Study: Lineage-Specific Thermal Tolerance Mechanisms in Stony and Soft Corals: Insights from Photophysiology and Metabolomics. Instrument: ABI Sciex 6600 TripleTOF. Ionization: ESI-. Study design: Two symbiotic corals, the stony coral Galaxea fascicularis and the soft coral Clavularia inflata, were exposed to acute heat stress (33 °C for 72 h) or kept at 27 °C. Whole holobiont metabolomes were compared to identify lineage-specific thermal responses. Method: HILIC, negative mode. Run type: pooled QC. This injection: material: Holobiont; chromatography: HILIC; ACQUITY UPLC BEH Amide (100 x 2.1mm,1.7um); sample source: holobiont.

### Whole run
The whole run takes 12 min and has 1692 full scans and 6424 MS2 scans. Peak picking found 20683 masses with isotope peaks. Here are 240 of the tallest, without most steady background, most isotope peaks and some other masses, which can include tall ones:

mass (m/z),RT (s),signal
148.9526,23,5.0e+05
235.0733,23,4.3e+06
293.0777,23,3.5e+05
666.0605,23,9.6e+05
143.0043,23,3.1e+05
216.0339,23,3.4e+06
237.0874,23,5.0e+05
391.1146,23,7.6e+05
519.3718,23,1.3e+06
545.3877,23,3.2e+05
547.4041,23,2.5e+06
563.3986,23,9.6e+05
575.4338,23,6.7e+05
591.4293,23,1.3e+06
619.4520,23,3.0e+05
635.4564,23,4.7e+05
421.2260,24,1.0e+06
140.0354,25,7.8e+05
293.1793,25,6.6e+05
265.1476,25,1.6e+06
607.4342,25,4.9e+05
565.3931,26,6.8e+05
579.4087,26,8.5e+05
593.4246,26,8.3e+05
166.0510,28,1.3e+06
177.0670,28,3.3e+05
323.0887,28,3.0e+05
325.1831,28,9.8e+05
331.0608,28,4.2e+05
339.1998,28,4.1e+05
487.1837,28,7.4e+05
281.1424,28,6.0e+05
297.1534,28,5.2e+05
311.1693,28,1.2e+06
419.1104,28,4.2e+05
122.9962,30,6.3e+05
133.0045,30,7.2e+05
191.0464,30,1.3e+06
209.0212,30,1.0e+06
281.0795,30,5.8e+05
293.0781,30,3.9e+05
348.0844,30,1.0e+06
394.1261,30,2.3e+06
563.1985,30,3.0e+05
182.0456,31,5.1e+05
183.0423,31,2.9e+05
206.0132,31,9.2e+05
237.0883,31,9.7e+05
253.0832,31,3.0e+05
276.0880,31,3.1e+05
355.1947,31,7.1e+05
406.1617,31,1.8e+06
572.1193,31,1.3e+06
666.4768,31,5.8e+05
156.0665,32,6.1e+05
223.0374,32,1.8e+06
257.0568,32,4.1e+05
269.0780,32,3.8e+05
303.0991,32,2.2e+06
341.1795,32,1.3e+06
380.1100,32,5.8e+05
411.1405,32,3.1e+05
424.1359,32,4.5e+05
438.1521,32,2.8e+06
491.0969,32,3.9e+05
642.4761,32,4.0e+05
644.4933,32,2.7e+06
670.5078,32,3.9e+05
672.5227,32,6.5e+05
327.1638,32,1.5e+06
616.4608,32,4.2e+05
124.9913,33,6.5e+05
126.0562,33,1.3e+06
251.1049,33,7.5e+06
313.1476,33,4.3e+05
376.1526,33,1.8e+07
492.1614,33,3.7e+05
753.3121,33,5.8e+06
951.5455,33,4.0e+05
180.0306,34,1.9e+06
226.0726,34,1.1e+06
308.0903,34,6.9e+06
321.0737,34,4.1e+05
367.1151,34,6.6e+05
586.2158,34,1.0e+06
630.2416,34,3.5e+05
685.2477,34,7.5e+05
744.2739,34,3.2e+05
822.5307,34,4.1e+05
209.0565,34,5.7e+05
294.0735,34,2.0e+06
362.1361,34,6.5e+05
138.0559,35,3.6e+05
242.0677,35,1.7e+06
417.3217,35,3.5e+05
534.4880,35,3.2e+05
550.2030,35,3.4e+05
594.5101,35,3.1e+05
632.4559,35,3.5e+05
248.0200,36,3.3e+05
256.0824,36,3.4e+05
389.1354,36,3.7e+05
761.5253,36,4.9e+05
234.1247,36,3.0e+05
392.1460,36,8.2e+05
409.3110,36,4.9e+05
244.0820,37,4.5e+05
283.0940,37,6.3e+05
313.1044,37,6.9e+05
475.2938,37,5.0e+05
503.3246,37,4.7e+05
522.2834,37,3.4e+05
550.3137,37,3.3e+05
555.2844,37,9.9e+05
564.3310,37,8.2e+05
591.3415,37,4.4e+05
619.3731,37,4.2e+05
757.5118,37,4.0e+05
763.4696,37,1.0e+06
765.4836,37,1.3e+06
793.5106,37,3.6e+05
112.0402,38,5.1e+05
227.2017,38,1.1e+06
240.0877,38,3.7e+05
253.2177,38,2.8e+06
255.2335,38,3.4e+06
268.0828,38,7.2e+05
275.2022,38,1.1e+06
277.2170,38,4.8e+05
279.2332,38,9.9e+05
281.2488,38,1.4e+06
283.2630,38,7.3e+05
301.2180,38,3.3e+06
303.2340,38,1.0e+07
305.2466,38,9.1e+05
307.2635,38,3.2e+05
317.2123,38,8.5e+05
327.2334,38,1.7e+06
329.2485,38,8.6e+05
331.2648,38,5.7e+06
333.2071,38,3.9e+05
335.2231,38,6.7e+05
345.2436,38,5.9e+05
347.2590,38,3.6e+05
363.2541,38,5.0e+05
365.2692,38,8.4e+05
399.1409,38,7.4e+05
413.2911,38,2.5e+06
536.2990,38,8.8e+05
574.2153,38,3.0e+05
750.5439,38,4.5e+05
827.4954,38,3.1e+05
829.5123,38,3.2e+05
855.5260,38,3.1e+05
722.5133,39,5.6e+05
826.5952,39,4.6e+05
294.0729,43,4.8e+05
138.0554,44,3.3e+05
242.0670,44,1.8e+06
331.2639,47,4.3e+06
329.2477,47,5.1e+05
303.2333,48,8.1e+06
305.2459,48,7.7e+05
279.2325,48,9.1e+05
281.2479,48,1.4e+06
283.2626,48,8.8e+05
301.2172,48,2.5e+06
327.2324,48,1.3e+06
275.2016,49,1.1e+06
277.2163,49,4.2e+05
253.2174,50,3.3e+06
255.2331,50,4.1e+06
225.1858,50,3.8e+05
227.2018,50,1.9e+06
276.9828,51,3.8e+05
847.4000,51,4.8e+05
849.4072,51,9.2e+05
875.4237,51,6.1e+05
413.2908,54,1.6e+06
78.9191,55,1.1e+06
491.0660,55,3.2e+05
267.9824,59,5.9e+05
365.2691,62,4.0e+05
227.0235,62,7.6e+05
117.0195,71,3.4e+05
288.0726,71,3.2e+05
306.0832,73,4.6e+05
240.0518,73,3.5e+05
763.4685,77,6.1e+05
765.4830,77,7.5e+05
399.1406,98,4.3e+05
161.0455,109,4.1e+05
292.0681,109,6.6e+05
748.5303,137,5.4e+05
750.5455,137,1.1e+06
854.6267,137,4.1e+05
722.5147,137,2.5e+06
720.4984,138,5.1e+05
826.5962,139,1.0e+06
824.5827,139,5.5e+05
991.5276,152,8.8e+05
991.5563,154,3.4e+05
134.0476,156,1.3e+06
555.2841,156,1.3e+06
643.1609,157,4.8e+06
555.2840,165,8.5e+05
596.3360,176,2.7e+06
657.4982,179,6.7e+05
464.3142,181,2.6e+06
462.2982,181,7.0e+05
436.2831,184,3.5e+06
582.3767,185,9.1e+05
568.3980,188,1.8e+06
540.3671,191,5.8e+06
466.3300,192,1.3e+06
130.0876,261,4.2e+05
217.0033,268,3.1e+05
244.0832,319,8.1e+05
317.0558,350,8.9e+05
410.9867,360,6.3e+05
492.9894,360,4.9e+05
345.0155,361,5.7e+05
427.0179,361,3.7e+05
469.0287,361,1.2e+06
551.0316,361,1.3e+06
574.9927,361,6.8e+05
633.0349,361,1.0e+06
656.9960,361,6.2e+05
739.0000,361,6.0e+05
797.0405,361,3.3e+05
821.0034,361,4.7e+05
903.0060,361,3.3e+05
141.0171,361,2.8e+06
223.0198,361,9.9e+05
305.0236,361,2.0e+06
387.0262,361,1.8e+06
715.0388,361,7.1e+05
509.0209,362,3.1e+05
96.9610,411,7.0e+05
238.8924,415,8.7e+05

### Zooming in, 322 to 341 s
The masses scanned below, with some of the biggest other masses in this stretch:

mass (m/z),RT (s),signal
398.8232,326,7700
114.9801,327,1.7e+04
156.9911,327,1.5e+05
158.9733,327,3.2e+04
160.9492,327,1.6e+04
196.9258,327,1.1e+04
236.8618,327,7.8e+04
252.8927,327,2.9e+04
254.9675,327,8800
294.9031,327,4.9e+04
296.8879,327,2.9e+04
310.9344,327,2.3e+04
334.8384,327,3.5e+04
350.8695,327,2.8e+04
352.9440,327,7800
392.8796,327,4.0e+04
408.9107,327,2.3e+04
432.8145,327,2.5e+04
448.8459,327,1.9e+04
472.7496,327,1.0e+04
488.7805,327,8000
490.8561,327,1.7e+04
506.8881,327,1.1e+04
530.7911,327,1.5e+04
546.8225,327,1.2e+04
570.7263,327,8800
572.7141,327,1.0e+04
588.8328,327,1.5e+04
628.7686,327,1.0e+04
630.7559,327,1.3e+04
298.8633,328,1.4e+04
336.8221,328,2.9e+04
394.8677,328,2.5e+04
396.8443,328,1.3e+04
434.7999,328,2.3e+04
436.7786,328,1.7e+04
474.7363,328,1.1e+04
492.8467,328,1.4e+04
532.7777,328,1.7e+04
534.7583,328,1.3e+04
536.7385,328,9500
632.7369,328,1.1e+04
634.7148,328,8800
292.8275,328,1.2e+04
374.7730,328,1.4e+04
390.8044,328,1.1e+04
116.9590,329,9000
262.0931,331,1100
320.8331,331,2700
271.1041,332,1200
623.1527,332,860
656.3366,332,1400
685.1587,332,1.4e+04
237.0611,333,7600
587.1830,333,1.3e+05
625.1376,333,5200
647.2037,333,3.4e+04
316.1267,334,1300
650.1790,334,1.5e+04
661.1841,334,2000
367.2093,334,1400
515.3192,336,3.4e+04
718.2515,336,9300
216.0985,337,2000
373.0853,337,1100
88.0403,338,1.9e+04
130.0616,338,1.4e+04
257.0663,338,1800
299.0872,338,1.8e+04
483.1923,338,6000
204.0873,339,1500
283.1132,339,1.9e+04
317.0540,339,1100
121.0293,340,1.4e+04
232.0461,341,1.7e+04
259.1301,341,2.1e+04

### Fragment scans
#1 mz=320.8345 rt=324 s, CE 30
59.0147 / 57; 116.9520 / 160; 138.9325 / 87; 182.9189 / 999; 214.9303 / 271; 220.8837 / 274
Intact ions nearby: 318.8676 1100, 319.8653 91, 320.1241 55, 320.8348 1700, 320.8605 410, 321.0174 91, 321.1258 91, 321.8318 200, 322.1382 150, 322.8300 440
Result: Likely inorganic or metal-containing ion.

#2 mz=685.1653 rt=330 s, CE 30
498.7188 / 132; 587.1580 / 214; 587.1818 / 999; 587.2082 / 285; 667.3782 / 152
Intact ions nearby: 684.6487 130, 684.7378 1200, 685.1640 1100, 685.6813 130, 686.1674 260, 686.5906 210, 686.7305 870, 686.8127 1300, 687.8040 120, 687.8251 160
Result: Ion formula probably C29H33O19-. Another ion of the same compound would help confirm this. Much of the strong signal is not assigned to this ion. The spectrum may be mixed.

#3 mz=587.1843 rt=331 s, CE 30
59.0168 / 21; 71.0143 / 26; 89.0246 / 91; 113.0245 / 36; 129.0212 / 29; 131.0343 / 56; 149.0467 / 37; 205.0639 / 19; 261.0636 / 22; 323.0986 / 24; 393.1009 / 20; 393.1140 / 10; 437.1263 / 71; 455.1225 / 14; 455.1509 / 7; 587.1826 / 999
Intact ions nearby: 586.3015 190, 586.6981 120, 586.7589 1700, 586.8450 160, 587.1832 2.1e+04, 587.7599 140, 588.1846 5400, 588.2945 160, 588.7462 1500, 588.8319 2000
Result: Likely formula C22H36O18 ([M-H]-, ion C22H35O18-).
Fragment ions:
  71.0143: C3H3O2-
  89.0246: C3H5O3-
  113.0245: C5H5O3-
  131.0343: C5H7O4-
  149.0467: C5H9O5-
  205.0639: C15H9O-
  323.0986: C12H19O10-
  393.1009: C15H21O12- loss of C7H14O6
  437.1263: C17H25O13- loss of C5H10O5
  455.1509: C21H27O11-
  587.1826: C22H35O18- precursor

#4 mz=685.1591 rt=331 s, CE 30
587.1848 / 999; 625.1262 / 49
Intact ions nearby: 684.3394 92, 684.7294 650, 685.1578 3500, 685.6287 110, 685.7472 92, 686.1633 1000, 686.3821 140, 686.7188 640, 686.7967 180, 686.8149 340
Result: Ion formula probably C29H33O19-. Another ion of the same compound would help confirm this. Much of the strong signal is not assigned to this ion.

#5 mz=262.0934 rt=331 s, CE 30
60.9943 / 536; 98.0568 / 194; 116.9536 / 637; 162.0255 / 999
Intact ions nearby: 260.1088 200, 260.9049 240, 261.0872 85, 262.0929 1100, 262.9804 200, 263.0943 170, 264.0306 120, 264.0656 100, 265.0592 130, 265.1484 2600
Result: Ion formula probably C10H16NO7-. Another ion of the same compound would help confirm this. Much of the strong signal is not assigned to this ion.

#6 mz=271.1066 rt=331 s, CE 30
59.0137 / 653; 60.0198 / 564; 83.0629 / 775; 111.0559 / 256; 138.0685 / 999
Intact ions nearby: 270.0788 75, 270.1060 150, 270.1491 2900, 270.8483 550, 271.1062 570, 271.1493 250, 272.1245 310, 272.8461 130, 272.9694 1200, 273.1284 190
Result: Likely formula C9H14N4O3 ([M+HCOO]-, ion C10H15N4O5-). Another ion of the same compound would help confirm this. The spectrum may be mixed.
Fragment ions:
  59.0137: C2H3O2-
  111.0559: C5H7N2O- loss of C5H8N2O4

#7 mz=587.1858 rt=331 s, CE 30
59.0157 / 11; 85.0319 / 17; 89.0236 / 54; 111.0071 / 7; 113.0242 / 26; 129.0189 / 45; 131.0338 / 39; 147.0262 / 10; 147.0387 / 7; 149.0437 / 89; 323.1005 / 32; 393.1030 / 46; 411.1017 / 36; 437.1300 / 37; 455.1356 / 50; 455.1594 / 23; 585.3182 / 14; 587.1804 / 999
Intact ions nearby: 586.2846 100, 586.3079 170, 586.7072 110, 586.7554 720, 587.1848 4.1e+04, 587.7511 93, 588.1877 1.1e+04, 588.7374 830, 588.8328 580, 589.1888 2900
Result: Likely formula C22H36O18 ([M-H]-, ion C22H35O18-). Class: Organooxygen compounds.
Fragment ions:
  89.0236: C3H5O3-
  111.0071: C5H3O3-
  113.0242: C5H5O3-
  129.0189: C5H5O4-
  131.0338: C5H7O4-
  149.0437: C5H9O5-
  323.1005: C12H19O10-
  393.1030: C15H21O12- loss of C7H14O6
  411.1017: C11H23O16- loss of C11H12O2
  437.1300: C17H25O13- loss of C5H10O5
  455.1356: C17H27O14- loss of C5H8O4
  455.1594: C14H31O16- loss of C8H4O2
  587.1804: C22H35O18- precursor

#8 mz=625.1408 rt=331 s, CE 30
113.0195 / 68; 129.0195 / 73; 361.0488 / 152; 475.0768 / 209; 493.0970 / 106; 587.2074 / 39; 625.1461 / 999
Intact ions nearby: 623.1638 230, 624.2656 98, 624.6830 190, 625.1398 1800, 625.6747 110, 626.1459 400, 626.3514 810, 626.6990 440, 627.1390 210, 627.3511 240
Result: Ion formula probably C27H29O17-.

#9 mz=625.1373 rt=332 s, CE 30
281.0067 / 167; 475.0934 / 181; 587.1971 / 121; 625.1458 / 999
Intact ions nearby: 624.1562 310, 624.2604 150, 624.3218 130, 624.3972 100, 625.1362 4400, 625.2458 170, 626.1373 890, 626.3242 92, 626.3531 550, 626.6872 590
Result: Ion formula probably C27H29O17-. This scan alone may not settle the call.
Ranked candidates for C27H30O17 [M-H]-:
  6-Hydroxykaempferol 3,6-diglucoside, O=c1c(OC2OC(CO)C(O)C(O)C2O)c(-c2ccc(O)cc2)oc2cc(O)c(OC3OC(CO)C(O)C(O)C3O)c(O)c12 0.12
  Linocinamarin, O=c1c(OC2OC(CO)C(O)C(O)C2O)c(-c2ccc(O)cc2)oc2c(OC3OC(CO)C(O)C(O)C3O)c(O)cc(O)c12 0.04
  O=c1c(OC2OC(CO)C(O)C(O)C2O)c(-c2ccc(OC3OC(O)C(O)C(O)C3CO)c(O)c2)oc2cc(O)cc(O)c12 0.03
  O=c1cc(-c2ccc(O)cc2)oc2c(OC3OC(CO)C(O)C(O)C3O)c(O)c(OC3(CO)OCC(O)C(O)C3O)c(O)c12 0.03
  not listed 0.78
Fragment ions:
  475.0934: C15H23O17- loss of C12H6
  625.1458: C27H29O17- precursor

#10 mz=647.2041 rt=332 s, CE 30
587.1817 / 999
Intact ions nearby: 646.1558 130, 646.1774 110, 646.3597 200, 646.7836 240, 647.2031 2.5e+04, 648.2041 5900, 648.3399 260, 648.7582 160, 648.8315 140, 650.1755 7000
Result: Elutes with scan 3, and the two masses fit one molecule, C22H36O18, as [M-H]- there and [M+CH3COO]- here. So this ion is probably C24H39O20-.
Fragment ions:
  587.1817: C22H35O18- loss of C2H4O2

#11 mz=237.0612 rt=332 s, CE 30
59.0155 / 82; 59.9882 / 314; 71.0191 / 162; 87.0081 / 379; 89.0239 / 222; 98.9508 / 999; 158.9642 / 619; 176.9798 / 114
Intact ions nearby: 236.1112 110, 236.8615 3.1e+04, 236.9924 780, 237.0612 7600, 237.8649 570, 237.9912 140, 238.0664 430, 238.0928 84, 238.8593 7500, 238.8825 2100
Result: Ion formula probably C8H13O8-. Another ion of the same compound would help confirm this. Much of the strong signal is not assigned to this ion. The spectrum may be mixed.

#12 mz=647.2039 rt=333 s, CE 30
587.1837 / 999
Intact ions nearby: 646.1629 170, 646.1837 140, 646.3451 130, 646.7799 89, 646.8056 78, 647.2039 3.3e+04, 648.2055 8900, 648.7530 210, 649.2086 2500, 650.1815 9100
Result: Elutes with scan 3, and together they fit one molecule, C22H36O18, as [M-H]- there and [M+CH3COO]- here. So this ion is probably C24H39O20-.
Fragment ions:
  587.1837: C22H35O18- loss of C2H4O2

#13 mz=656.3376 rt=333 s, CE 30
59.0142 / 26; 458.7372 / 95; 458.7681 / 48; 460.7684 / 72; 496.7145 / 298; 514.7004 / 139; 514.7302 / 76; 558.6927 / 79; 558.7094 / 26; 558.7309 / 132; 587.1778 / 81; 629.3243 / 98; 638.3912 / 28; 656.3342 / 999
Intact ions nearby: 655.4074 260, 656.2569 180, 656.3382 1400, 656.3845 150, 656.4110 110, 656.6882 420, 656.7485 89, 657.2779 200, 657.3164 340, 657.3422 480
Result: Mass differences fit HCN to 629.3243. Low-mass fragments fit 59.0142 C2H3O2-.

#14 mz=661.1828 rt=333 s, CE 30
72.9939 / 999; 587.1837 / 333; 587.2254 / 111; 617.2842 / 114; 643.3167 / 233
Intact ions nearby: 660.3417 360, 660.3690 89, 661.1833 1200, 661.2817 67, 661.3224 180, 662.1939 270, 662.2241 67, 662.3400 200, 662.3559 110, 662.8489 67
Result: Mass differences fit C2H2O3 to 587.1837. Low-mass fragments fit 72.9939 C2HO3-.

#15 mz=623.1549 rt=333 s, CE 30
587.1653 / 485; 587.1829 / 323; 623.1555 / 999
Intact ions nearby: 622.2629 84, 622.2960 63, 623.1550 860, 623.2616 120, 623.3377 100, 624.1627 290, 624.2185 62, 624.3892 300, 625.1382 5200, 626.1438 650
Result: Ion formula probably C22H36ClO18-. Another ion of the same compound would help confirm this.

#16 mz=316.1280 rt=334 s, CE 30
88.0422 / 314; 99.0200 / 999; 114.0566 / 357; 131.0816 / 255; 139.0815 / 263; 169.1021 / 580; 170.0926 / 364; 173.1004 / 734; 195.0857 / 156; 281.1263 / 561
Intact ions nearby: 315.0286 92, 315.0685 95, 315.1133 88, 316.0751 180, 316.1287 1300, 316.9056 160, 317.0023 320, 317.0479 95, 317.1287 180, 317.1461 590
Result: Low-mass fragments fit 114.0566 C5H8NO2-.

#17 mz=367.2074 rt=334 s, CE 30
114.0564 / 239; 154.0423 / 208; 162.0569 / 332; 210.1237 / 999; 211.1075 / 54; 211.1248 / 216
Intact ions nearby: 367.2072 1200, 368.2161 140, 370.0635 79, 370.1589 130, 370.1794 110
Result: Ion formula probably C16H27N6O4-. This scan alone may not settle the call.
Ranked candidates for C16H28N6O4 [M-H]-:
  Pro-Arg-Pro, N=C(N)NCCCC(NC(=O)C1CCCN1)C(=O)N1CCCC1C(=O)O 0.10
  H-arg-pro-pro-oh sulfate salt, NC(N)=NCCCC(N)C(=O)N1CCCC1C(=O)N1CCCC1C(=O)O 0.05
  not listed 0.85
Fragment ions:
  114.0564: C5H8NO2-
  162.0569: C9H8NO2-
  210.1237: C10H16N3O2- loss of C6H11N3O2
  211.1075: C10H15N2O3- loss of C6H12N4O

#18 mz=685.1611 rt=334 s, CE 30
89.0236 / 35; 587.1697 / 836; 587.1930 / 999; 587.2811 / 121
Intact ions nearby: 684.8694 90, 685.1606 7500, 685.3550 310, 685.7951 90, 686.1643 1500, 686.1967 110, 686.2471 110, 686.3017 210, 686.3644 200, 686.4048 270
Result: Ion formula probably C29H33O19-. Another ion of the same compound would help confirm this. Much of the strong signal is not assigned to this ion.

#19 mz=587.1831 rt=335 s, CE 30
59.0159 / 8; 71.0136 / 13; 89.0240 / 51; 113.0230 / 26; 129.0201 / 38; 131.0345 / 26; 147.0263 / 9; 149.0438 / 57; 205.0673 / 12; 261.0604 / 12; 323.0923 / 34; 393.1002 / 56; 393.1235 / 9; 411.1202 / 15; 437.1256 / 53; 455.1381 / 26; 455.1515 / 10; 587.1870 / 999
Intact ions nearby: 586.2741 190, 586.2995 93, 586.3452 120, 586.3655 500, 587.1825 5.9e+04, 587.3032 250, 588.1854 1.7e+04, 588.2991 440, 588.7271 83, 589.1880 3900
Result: Likely formula C22H36O18 ([M-H]-, ion C22H35O18-). Class: Organooxygen compounds.
Fragment ions:
  71.0136: C3H3O2-
  89.0240: C3H5O3-
  113.0230: C5H5O3-
  129.0201: C5H5O4-
  131.0345: C5H7O4-
  149.0438: C5H9O5-
  205.0673: C15H9O-
  261.0604: C10H13O8-
  393.1002: C15H21O12- loss of C7H14O6
  393.1235: C12H25O14- loss of C10H10O4
  437.1256: C17H25O13- loss of C5H10O5
  455.1381: C17H27O14- loss of C5H8O4
  455.1515: C21H27O11-
  587.1870: C22H35O18- precursor

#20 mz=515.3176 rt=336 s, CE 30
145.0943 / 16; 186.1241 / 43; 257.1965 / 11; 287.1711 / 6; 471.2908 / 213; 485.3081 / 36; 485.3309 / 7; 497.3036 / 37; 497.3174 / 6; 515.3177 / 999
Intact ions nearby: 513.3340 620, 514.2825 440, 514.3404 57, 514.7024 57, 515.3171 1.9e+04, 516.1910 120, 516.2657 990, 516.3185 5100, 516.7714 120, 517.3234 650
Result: Ion formula probably C23H43N6O7-.
Fragment ions:
  186.1241: C8H16N3O2-
  257.1965: C12H25N4O2-
  471.2908: C21H39N6O6- loss of C2H4O
  485.3081: C22H41N6O6- loss of CH2O
  497.3036: C23H41N6O6- loss of H2O
  515.3177: C23H43N6O7- precursor

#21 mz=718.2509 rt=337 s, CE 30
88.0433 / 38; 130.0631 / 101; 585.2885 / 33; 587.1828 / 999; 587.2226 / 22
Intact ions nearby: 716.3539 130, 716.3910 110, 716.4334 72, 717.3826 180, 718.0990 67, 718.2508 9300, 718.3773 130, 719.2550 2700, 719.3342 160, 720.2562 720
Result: Formula candidates: C31H45NO16P-, score 0.25; C42H41NO8P-, score 0.24.

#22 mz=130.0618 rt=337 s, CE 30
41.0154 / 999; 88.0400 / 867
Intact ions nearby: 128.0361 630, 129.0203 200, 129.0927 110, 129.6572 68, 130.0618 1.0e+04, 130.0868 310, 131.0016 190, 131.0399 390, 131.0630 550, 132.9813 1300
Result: The ion is C4H8N3O2-. Class: Carboxylic acids and derivatives.
Fragment ions:
  88.0400: C3H6NO2- loss of CH2N2

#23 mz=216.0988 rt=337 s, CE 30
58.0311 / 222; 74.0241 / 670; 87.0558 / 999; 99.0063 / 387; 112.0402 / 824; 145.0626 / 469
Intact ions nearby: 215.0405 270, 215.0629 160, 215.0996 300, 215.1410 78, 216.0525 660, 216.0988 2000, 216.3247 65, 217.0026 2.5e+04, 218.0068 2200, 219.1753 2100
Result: Likely formula C8H15N3O4 ([M-H]-, ion C8H14N3O4-).
Ranked candidates for C8H15N3O4 [M-H]-:
  Alanyl-l-glutamine, CC(N)C(=O)NC(CCC(N)=O)C(=O)O 0.29
  2-[[2-(2-aminobutanoylamino)acetyl]amino]acetic acid, CCC(N)C(=O)NCC(=O)NCC(=O)O 0.04
  not listed 0.67
Fragment ions:
  58.0311: C2H4NO- loss of C6H10N2O3
  74.0241: C2H4NO2- loss of C6H10N2O2
  87.0558: C3H7N2O- loss of C5H7NO3
  112.0402: C5H6NO2- loss of C3H8N2O2
  145.0626: C5H9N2O3- loss of C3H5NO

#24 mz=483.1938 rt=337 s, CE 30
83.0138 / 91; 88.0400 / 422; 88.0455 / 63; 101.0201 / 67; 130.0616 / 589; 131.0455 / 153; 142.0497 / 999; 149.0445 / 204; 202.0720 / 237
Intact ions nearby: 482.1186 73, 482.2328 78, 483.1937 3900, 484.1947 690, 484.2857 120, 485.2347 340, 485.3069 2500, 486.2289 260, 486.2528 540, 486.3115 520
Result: Ion formula probably C18H27N8O8-. Another ion of the same compound would help confirm this.
Fragment ions:
  83.0138: C4H3O2-
  88.0400: C3H6NO2-
  130.0616: C4H8N3O2-
  131.0455: C4H7N2O3-
  142.0497: C6H8NO3-
  149.0445: C5H9O5-

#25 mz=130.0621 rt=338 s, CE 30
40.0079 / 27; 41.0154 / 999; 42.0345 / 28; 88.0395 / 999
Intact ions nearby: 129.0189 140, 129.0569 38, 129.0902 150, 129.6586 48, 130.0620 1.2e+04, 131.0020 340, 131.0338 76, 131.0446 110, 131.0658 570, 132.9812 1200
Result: The ion is C4H8N3O2-. Class: Carboxylic acids and derivatives.
Fragment ions:
  88.0395: C3H6NO2- loss of CH2N2

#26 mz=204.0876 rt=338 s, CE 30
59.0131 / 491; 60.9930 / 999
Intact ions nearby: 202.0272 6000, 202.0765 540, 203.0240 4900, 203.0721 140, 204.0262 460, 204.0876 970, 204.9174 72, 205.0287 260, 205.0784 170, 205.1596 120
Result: Likely formula C8H15NO5 ([M-H]-, ion C8H14NO5-). This scan alone may not settle the call.
Fragment ions:
  59.0131: C2H3O2- loss of C6H11NO3
  60.9930: CHO3- loss of C7H13NO2

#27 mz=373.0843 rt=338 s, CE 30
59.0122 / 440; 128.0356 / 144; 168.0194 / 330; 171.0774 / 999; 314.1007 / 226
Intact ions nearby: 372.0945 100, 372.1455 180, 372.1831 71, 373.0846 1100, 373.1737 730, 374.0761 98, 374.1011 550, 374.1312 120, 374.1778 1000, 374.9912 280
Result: Low-mass fragments fit 59.0122 C2H3O2-. Formula candidates: C16H16F3N2O3S-, score 0.28.

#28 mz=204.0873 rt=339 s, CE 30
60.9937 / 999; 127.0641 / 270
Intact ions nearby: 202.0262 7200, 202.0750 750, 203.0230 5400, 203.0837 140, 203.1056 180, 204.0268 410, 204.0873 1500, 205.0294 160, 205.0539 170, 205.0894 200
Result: Likely formula C8H15NO5 ([M-H]-, ion C8H14NO5-). This scan alone may not settle the call.
Fragment ions:
  60.9937: CHO3- loss of C7H13NO2

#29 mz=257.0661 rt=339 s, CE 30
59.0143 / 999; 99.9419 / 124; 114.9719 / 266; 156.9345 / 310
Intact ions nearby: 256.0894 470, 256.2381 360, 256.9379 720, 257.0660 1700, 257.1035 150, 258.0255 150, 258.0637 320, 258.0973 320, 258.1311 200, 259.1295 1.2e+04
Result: Ion formula probably C11H13O7-.
Fragment ions:
  59.0143: C2H3O2- loss of C9H10O5

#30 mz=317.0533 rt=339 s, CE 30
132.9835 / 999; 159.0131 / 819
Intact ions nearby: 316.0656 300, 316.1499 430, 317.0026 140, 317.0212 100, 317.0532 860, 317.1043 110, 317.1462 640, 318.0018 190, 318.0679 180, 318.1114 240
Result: The ion is C9H17O10S-. This scan alone may not settle the call. Much of the strong signal is not assigned to this ion. The spectrum may be mixed.

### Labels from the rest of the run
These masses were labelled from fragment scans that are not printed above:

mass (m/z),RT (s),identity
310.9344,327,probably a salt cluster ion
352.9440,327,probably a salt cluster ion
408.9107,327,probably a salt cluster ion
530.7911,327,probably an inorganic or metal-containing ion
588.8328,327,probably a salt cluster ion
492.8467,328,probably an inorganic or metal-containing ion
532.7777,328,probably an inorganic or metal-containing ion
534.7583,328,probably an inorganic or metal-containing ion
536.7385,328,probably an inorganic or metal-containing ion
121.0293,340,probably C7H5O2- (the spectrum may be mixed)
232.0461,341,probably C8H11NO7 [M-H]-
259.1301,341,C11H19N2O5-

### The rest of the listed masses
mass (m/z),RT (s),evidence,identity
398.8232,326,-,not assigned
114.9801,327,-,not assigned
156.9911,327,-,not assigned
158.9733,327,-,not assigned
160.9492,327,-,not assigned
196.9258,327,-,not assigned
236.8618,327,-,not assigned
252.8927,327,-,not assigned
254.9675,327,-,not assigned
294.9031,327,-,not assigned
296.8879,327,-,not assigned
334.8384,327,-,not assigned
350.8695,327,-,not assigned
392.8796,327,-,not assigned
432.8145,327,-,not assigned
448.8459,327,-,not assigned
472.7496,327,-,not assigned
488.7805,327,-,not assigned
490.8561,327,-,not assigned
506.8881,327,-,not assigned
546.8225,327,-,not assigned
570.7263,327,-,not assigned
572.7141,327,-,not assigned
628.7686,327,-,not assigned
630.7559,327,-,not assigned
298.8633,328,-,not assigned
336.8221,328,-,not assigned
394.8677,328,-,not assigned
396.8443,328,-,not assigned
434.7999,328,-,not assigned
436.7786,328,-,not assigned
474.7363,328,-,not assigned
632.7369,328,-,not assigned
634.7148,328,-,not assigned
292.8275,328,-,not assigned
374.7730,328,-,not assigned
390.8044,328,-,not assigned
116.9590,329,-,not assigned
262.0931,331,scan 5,tentatively C10H16NO7- (the spectrum may be mixed)
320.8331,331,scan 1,probably an inorganic or metal-containing ion
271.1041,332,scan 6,probably C9H14N4O3 [M+HCOO]- (the spectrum may be mixed)
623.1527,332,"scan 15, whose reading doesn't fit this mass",not assigned
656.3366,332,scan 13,not assigned
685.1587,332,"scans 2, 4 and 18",tentatively C29H33O19- (the spectrum may be mixed)
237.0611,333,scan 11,tentatively C8H13O8- (the spectrum may be mixed)
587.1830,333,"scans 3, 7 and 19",probably C22H36O18 [M-H]-
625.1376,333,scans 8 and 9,tentatively C27H29O17-
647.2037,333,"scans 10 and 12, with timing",probably [M+CH3COO]- of the molecule that gives 587.1830 (C22H36O18)
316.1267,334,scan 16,not assigned
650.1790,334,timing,probably [M+NO3]- of the molecule that gives 587.1830 (C22H36O18)
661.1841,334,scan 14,not assigned
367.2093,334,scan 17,tentatively C16H27N6O4-
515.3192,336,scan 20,tentatively C23H43N6O7-
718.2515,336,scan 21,not assigned
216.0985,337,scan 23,probably C8H15N3O4 [M-H]-
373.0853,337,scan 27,not assigned
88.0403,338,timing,probably an in-source fragment of the molecule that gives 130.0616 (C4H8N3O2-)
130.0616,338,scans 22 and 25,C4H8N3O2-
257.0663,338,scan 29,tentatively C11H13O7-
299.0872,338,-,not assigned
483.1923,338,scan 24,tentatively C18H27N8O8-
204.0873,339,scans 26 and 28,probably C8H15NO5 [M-H]-
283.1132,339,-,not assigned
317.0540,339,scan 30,probably C9H17O10S- (the spectrum may be mixed)

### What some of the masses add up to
- At 333 s, 3 masses probably come from one molecule, C22H36O18: 587.1830 [M-H]-, 647.2037 [M+CH3COO]- and 650.1790 [M+NO3]-.